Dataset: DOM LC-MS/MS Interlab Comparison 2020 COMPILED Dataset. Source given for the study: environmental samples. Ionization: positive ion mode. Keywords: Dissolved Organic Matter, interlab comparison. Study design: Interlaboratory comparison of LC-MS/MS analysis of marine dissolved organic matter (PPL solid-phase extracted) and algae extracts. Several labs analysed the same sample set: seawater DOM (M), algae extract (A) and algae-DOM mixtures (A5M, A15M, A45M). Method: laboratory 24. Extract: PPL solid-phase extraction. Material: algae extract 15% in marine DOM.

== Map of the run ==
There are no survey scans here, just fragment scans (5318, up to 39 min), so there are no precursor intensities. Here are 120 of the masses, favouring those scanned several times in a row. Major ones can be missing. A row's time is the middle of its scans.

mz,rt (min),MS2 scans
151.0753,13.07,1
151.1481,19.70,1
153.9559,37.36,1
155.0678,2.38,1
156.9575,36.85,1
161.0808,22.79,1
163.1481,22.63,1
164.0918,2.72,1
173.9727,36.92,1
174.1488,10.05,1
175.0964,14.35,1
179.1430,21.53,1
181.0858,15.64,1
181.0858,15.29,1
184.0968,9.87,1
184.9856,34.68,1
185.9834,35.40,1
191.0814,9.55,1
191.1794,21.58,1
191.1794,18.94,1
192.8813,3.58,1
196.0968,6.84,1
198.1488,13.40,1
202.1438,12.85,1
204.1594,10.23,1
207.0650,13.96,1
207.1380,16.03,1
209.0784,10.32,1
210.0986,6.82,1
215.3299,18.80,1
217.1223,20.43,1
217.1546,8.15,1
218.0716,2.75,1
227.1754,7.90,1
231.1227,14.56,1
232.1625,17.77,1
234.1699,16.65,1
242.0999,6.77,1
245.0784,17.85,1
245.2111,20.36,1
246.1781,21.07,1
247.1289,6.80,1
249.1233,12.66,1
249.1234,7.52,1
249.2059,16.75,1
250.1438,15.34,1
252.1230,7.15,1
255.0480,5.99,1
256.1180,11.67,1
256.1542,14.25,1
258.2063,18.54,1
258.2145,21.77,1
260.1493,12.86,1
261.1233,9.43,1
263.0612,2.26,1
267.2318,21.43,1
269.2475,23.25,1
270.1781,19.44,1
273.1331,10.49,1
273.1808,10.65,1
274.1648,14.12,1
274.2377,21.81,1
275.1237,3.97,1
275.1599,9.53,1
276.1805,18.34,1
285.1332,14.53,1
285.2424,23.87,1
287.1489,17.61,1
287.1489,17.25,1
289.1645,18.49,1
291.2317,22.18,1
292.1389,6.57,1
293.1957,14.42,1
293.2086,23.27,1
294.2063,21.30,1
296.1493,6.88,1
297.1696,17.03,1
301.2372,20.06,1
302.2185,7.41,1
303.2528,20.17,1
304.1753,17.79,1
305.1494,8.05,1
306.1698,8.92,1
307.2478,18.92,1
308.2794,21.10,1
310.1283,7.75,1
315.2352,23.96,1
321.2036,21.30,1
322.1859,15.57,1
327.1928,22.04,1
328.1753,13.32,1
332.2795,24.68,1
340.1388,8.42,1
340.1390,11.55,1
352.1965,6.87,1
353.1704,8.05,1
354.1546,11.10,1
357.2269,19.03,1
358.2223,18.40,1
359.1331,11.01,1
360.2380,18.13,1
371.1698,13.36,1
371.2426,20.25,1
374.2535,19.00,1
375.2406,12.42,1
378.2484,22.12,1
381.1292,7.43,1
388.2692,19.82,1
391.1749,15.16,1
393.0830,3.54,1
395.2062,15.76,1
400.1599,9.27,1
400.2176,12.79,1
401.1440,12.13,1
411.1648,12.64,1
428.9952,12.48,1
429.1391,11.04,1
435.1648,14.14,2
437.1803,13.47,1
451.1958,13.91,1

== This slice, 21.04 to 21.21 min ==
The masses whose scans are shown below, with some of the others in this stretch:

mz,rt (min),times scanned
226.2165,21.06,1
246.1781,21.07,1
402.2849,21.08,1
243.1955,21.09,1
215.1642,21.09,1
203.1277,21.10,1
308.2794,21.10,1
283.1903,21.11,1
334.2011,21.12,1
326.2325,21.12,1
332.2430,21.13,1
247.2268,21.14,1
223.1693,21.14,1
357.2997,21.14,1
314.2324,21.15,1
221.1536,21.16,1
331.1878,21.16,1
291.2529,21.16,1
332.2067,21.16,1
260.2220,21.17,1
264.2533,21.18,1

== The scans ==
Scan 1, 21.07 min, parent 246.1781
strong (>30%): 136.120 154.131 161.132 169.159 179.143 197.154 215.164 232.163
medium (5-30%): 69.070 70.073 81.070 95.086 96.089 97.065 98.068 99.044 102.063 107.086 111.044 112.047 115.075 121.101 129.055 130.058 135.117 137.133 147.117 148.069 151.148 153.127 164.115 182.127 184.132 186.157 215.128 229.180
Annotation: Tentative composition C13H25O4+. The selected precursor is its M+1 isotope peak. (p = 0.69)

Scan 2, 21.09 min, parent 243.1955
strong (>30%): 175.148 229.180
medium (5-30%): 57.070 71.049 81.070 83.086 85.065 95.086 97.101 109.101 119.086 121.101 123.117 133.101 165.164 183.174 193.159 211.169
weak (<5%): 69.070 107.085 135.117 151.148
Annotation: The ion is C14H27O3+. (p = 1.00).
Peak formulas, by exact mass: m/z 229.180 C13H25O3+ | m/z 211.169 C13H23O2+ | m/z 193.159 C13H21O+ | m/z 183.174 C12H23O+ | m/z 175.148 C13H19+ | m/z 165.164 C12H21+ | m/z 151.148 C11H19+ | m/z 133.101 C10H13+ | m/z 123.117 C9H15+ | m/z 121.101 C9H13+ | m/z 119.086 C9H11+ | m/z 109.101 C8H13+ | m/z 107.085 C8H11+ | m/z 97.101 C7H13+ | m/z 95.086 C7H11+ | m/z 85.065 C5H9O+ | m/z 83.086 C6H11+ | m/z 81.070 C6H9+ | m/z 71.049 C4H7O+ | m/z 69.070 C5H9+ | m/z 57.070 C4H9+

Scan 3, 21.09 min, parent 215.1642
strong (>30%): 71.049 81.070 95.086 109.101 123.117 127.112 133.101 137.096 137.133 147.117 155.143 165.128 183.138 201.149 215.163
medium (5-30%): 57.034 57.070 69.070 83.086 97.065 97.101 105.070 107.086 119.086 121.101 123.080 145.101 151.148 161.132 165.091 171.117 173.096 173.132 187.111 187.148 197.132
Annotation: C12H23O3+; most likely C12H22O3 as [M+H]+. No structure assigned. (p = 0.96).
Peak formulas, by exact mass: m/z 215.163 precursor | m/z 201.149 C11H21O3+ | m/z 183.138 C11H19O2+ | m/z 165.128 C11H17O+ | m/z 161.132 C12H17+ | m/z 155.143 C10H19O+ | m/z 151.148 C11H19+ | m/z 147.117 C11H15+ | m/z 145.101 C11H13+ | m/z 137.133 C10H17+ | m/z 137.096 C9H13O+ | m/z 133.101 C10H13+ | m/z 127.112 C8H15O+ | m/z 123.117 C9H15+ | m/z 121.101 C9H13+ | m/z 119.086 C9H11+ | m/z 109.101 C8H13+ | m/z 107.086 C8H11+ | m/z 105.070 C8H9+ | m/z 97.101 C7H13+ | m/z 97.065 C6H9O+ | m/z 95.086 C7H11+ | m/z 83.086 C6H11+ | m/z 81.070 C6H9+ | m/z 71.049 C4H7O+ | m/z 69.070 C5H9+ | m/z 57.070 C4H9+ | m/z 57.034 C3H5O+

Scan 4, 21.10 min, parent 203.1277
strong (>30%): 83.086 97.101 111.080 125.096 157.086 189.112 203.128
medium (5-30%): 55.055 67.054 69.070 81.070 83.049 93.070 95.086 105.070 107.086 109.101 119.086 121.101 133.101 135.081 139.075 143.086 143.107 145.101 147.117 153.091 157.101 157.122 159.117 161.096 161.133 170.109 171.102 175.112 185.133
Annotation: The ion is C10H19O4+. (p = 1.00).
Peak formulas, by exact mass: m/z 203.128 precursor | m/z 189.112 C9H17O4+ | m/z 171.102 C9H15O3+ | m/z 157.122 C9H17O2+ | m/z 157.086 C8H13O3+ | m/z 153.091 C9H13O2+ | m/z 143.107 C8H15O2+ | m/z 139.075 C8H11O2+ | m/z 135.081 C9H11O+ | m/z 125.096 C8H13O+ | m/z 121.101 C9H13+ | m/z 119.086 C9H11+ | m/z 111.080 C7H11O+ | m/z 109.101 C8H13+ | m/z 107.086 C8H11+ | m/z 105.070 C8H9+ | m/z 97.101 C7H13+ | m/z 95.086 C7H11+ | m/z 93.070 C7H9+ | m/z 83.086 C6H11+ | m/z 83.049 C5H7O+ | m/z 81.070 C6H9+ | m/z 69.070 C5H9+ | m/z 67.054 C5H7+ | m/z 55.055 C4H7+

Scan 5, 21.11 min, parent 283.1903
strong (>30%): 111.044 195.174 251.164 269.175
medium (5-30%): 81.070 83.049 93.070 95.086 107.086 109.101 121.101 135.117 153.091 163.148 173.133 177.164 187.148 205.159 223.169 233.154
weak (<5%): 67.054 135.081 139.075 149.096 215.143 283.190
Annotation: The ion is C16H27O4+. (p = 0.99).
Peak formulas, by exact mass: m/z 283.190 precursor | m/z 269.175 C15H25O4+ | m/z 251.164 C15H23O3+ | m/z 233.154 C15H21O2+ | m/z 223.169 C14H23O2+ | m/z 215.143 C15H19O+ | m/z 205.159 C14H21O+ | m/z 195.174 C13H23O+ | m/z 187.148 C14H19+ | m/z 177.164 C13H21+ | m/z 173.133 C13H17+ | m/z 163.148 C12H19+ | m/z 153.091 C9H13O2+ | m/z 149.096 C10H13O+ | m/z 139.075 C8H11O2+ | m/z 135.117 C10H15+ | m/z 135.081 C9H11O+ | m/z 121.101 C9H13+ | m/z 111.044 C6H7O2+ | m/z 109.101 C8H13+ | m/z 107.086 C8H11+ | m/z 95.086 C7H11+ | m/z 93.070 C7H9+ | m/z 83.049 C5H7O+ | m/z 81.070 C6H9+ | m/z 67.054 C5H7+

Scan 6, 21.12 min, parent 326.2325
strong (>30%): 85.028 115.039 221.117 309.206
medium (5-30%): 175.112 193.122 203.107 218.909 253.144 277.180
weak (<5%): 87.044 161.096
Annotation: Tentative composition C18H32NO4+. (p = 0.82).
Peak formulas, by exact mass: m/z 309.206 C18H29O4+ | m/z 277.180 C17H25O3+ | m/z 253.144 C14H21O4+ | m/z 193.122 C12H17O2+ | m/z 175.112 C12H15O+ | m/z 161.096 C11H13O+ | m/z 115.039 C5H7O3+ | m/z 87.044 C4H7O2+ | m/z 85.028 C4H5O2+

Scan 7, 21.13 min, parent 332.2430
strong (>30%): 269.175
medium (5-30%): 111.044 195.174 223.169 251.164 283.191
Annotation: The ion is C17H34NO5+. (p = 1.00).
Peak formulas, by exact mass: m/z 283.191 C16H27O4+ | m/z 269.175 C15H25O4+ | m/z 251.164 C15H23O3+ | m/z 223.169 C14H23O2+ | m/z 195.174 C13H23O+ | m/z 111.044 C6H7O2+

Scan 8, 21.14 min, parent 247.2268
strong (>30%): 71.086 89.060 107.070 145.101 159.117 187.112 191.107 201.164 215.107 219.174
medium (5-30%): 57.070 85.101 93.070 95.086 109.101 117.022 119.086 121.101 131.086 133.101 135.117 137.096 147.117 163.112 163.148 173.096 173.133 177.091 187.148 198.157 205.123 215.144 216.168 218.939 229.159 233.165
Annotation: C14H31O3+; most likely C14H30O3 as [M+H]+. No structure assigned.

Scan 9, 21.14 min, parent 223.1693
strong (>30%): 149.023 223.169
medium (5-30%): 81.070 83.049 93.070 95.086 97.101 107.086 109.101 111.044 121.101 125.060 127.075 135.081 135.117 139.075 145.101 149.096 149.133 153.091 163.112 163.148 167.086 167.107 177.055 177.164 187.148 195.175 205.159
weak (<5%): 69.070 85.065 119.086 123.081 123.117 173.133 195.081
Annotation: The ion is C14H23O2+.

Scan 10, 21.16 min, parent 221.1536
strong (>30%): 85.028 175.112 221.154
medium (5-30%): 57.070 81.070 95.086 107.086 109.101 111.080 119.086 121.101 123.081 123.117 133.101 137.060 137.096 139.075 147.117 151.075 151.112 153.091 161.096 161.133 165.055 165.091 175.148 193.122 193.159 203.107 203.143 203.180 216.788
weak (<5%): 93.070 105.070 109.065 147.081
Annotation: The ion is C14H21O2+. (p = 1.00).
Peak formulas, by exact mass: m/z 221.154 precursor | m/z 203.143 C14H19O+ | m/z 193.159 C13H21O+ | m/z 193.122 C12H17O2+ | m/z 175.148 C13H19+ | m/z 175.112 C12H15O+ | m/z 165.091 C10H13O2+ | m/z 161.133 C12H17+ | m/z 161.096 C11H13O+ | m/z 153.091 C9H13O2+ | m/z 151.112 C10H15O+ | m/z 151.075 C9H11O2+ | m/z 147.117 C11H15+ | m/z 147.081 C10H11O+ | m/z 139.075 C8H11O2+ | m/z 137.096 C9H13O+ | m/z 137.060 C8H9O2+ | m/z 133.101 C10H13+ | m/z 123.117 C9H15+ | m/z 123.081 C8H11O+ | m/z 121.101 C9H13+ | m/z 119.086 C9H11+ | m/z 111.080 C7H11O+ | m/z 109.101 C8H13+ | m/z 109.065 C7H9O+ | m/z 107.086 C8H11+ | m/z 105.070 C8H9+ | m/z 95.086 C7H11+ | m/z 93.070 C7H9+ | m/z 85.028 C4H5O2+ | m/z 81.070 C6H9+ | m/z 57.070 C4H9+

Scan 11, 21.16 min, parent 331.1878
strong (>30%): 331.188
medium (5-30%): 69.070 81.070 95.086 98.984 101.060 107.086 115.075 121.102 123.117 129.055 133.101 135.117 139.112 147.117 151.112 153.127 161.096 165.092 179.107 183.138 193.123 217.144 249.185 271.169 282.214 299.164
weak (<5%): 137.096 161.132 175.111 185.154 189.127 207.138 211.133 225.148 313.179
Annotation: Tentative composition C18H28NaO4+. (p = 0.56).
Peak formulas, by exact mass: m/z 331.188 precursor | m/z 271.169 C18H23O2+ | m/z 249.185 C16H25O2+ | m/z 225.148 C13H21O3+ | m/z 217.144 C11H21O4+ | m/z 211.133 C12H19O3+ | m/z 207.138 C13H19O2+ | m/z 193.123 C12H17O2+ | m/z 189.127 C13H17O+ | m/z 185.154 C11H21O2+ | m/z 183.138 C11H19O2+ | m/z 179.107 C11H15O2+ | m/z 175.111 C12H15O+ | m/z 165.092 C10H13O2+ | m/z 161.132 C12H17+ | m/z 161.096 C11H13O+ | m/z 153.127 C10H17O+ | m/z 151.112 C10H15O+ | m/z 147.117 C11H15+ | m/z 139.112 C9H15O+ | m/z 137.096 C9H13O+ | m/z 135.117 C10H15+ | m/z 133.101 C10H13+ | m/z 129.055 C6H9O3+ | m/z 123.117 C9H15+ | m/z 121.102 C9H13+ | m/z 115.075 C6H11O2+ | m/z 107.086 C8H11+ | m/z 101.060 C5H9O2+ | m/z 95.086 C7H11+ | m/z 81.070 C6H9+ | m/z 69.070 C5H9+

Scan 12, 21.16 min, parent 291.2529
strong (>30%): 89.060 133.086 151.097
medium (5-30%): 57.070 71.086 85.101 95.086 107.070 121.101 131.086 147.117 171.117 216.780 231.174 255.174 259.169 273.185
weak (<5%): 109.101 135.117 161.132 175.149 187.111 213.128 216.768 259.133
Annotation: Tentatively 2-[2-(2-decoxyethoxy)ethoxy]ethanol, CCCCCCCCCCOCCOCCOCCO or a related isomer (C16H34O4, [M+H]+). (p = 0.64). Likely class: Organooxygen compounds.
Peak formulas, by exact mass: m/z 175.149 C13H19+ | m/z 151.097 C6H15O4+ | m/z 147.117 C11H15+ | m/z 135.117 C10H15+ | m/z 121.101 C9H13+ | m/z 109.101 C8H13+ | m/z 107.070 C4H11O3+ | m/z 95.086 C7H11+ | m/z 85.101 C6H13+ | m/z 71.086 C5H11+ | m/z 57.070 C4H9+

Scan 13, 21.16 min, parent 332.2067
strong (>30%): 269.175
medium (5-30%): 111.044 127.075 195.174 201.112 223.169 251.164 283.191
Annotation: The ion is C16H30NO6+. (p = 0.99).
Peak formulas, by exact mass: m/z 269.175 C15H25O4+ | m/z 251.164 C15H23O3+ | m/z 223.169 C14H23O2+ | m/z 201.112 C10H17O4+ | m/z 195.174 C13H23O+ | m/z 127.075 C7H11O2+ | m/z 111.044 C6H7O2+

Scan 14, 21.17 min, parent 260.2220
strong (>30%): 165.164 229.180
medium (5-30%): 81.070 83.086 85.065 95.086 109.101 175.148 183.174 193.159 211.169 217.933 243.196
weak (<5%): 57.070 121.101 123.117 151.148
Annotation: The ion is C14H30NO3+. (p = 1.00). Likely class: Fatty Acyls.
Peak formulas, by exact mass: m/z 243.196 C14H27O3+ | m/z 229.180 C13H25O3+ | m/z 211.169 C13H23O2+ | m/z 193.159 C13H21O+ | m/z 183.174 C12H23O+ | m/z 175.148 C13H19+ | m/z 165.164 C12H21+ | m/z 151.148 C11H19+ | m/z 123.117 C9H15+ | m/z 121.101 C9H13+ | m/z 109.101 C8H13+ | m/z 95.086 C7H11+ | m/z 85.065 C5H9O+ | m/z 83.086 C6H11+ | m/z 81.070 C6H9+ | m/z 57.070 C4H9+

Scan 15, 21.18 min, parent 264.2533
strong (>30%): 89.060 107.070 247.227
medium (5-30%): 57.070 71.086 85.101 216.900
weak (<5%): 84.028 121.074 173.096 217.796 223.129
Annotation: Elutes with scan 8, and the two masses fit one molecule, C14H30O3, as [M+H]+ there and [M+NH4]+ here. That would make the ion C14H34NO3+.
Possible structures for C14H30O3 [M+NH4]+ (probability): 2-(2-decoxyethoxy)ethanol, CCCCCCCCCCOCCOCCO, p=0.42 | 2-[2-(8-methylnonoxy)ethoxy]ethanol, CC(C)CCCCCCCOCCOCCO, p=0.05 | 2-[2-(3-methylnonoxy)ethoxy]ethanol, CCCCCCC(C)CCOCCOCCO, p=0.04 | 2-[2-(7-methylnonoxy)ethoxy]ethanol, CCC(C)CCCCCCOCCOCCO, p=0.03 | other, p=0.46
Peak formulas, by exact mass: m/z 247.227 C14H31O3+ | m/z 107.070 C4H11O3+ | m/z 85.101 C6H13+ | m/z 71.086 C5H11+ | m/z 57.070 C4H9+

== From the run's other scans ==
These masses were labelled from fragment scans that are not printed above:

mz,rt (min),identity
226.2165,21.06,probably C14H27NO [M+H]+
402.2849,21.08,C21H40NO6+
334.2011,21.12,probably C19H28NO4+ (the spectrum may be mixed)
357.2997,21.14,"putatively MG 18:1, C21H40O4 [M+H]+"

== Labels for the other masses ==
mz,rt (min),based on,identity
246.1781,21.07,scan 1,perhaps an isotope peak of C13H25O4+
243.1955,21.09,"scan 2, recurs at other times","C14H27O3+ (perhaps background, or a peak's tail)"
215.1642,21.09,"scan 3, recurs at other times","probably C12H22O3 [M+H]+ (perhaps background, or a peak's tail)"
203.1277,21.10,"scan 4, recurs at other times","C10H19O4+ (perhaps background, or a peak's tail)"
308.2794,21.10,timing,"probably [M+NH4]+ of the molecule that gives 291.2529 (tentatively 2-[2-(2-decoxyethoxy)ethoxy]ethanol or an isomer), usually a lab contaminant"
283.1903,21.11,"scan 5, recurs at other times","C16H27O4+ (perhaps background, or a peak's tail)"
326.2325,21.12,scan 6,tentatively C18H32NO4+
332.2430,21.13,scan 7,C17H34NO5+
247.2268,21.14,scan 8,probably C14H30O3 [M+H]+
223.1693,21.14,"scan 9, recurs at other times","probably C14H23O2+ (perhaps background, or a peak's tail)"
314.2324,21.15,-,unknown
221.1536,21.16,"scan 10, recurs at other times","C14H21O2+ (perhaps background, or a peak's tail)"
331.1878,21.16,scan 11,tentatively C18H28NaO4+
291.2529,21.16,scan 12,"tentatively 2-[2-(2-decoxyethoxy)ethoxy]ethanol or an isomer, C16H34O4 [M+H]+, usually a lab contaminant"
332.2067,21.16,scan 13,C16H30NO6+
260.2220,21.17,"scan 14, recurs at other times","C14H30NO3+ (perhaps background, or a peak's tail)"
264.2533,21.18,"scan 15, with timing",probably [M+NH4]+ of the molecule that gives 247.2268 (C14H30O3)

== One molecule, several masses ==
- At 21.14 min, 2 masses probably come from one molecule, C14H30O3: 247.2268 [M+H]+ and 264.2533 [M+NH4]+.
- At 21.16 min, 2 masses probably come from one molecule, tentatively 2-[2-(2-decoxyethoxy)ethoxy]ethanol or an isomer (C16H34O4), usually a lab contaminant: 291.2529 [M+H]+ and 308.2794 [M+NH4]+.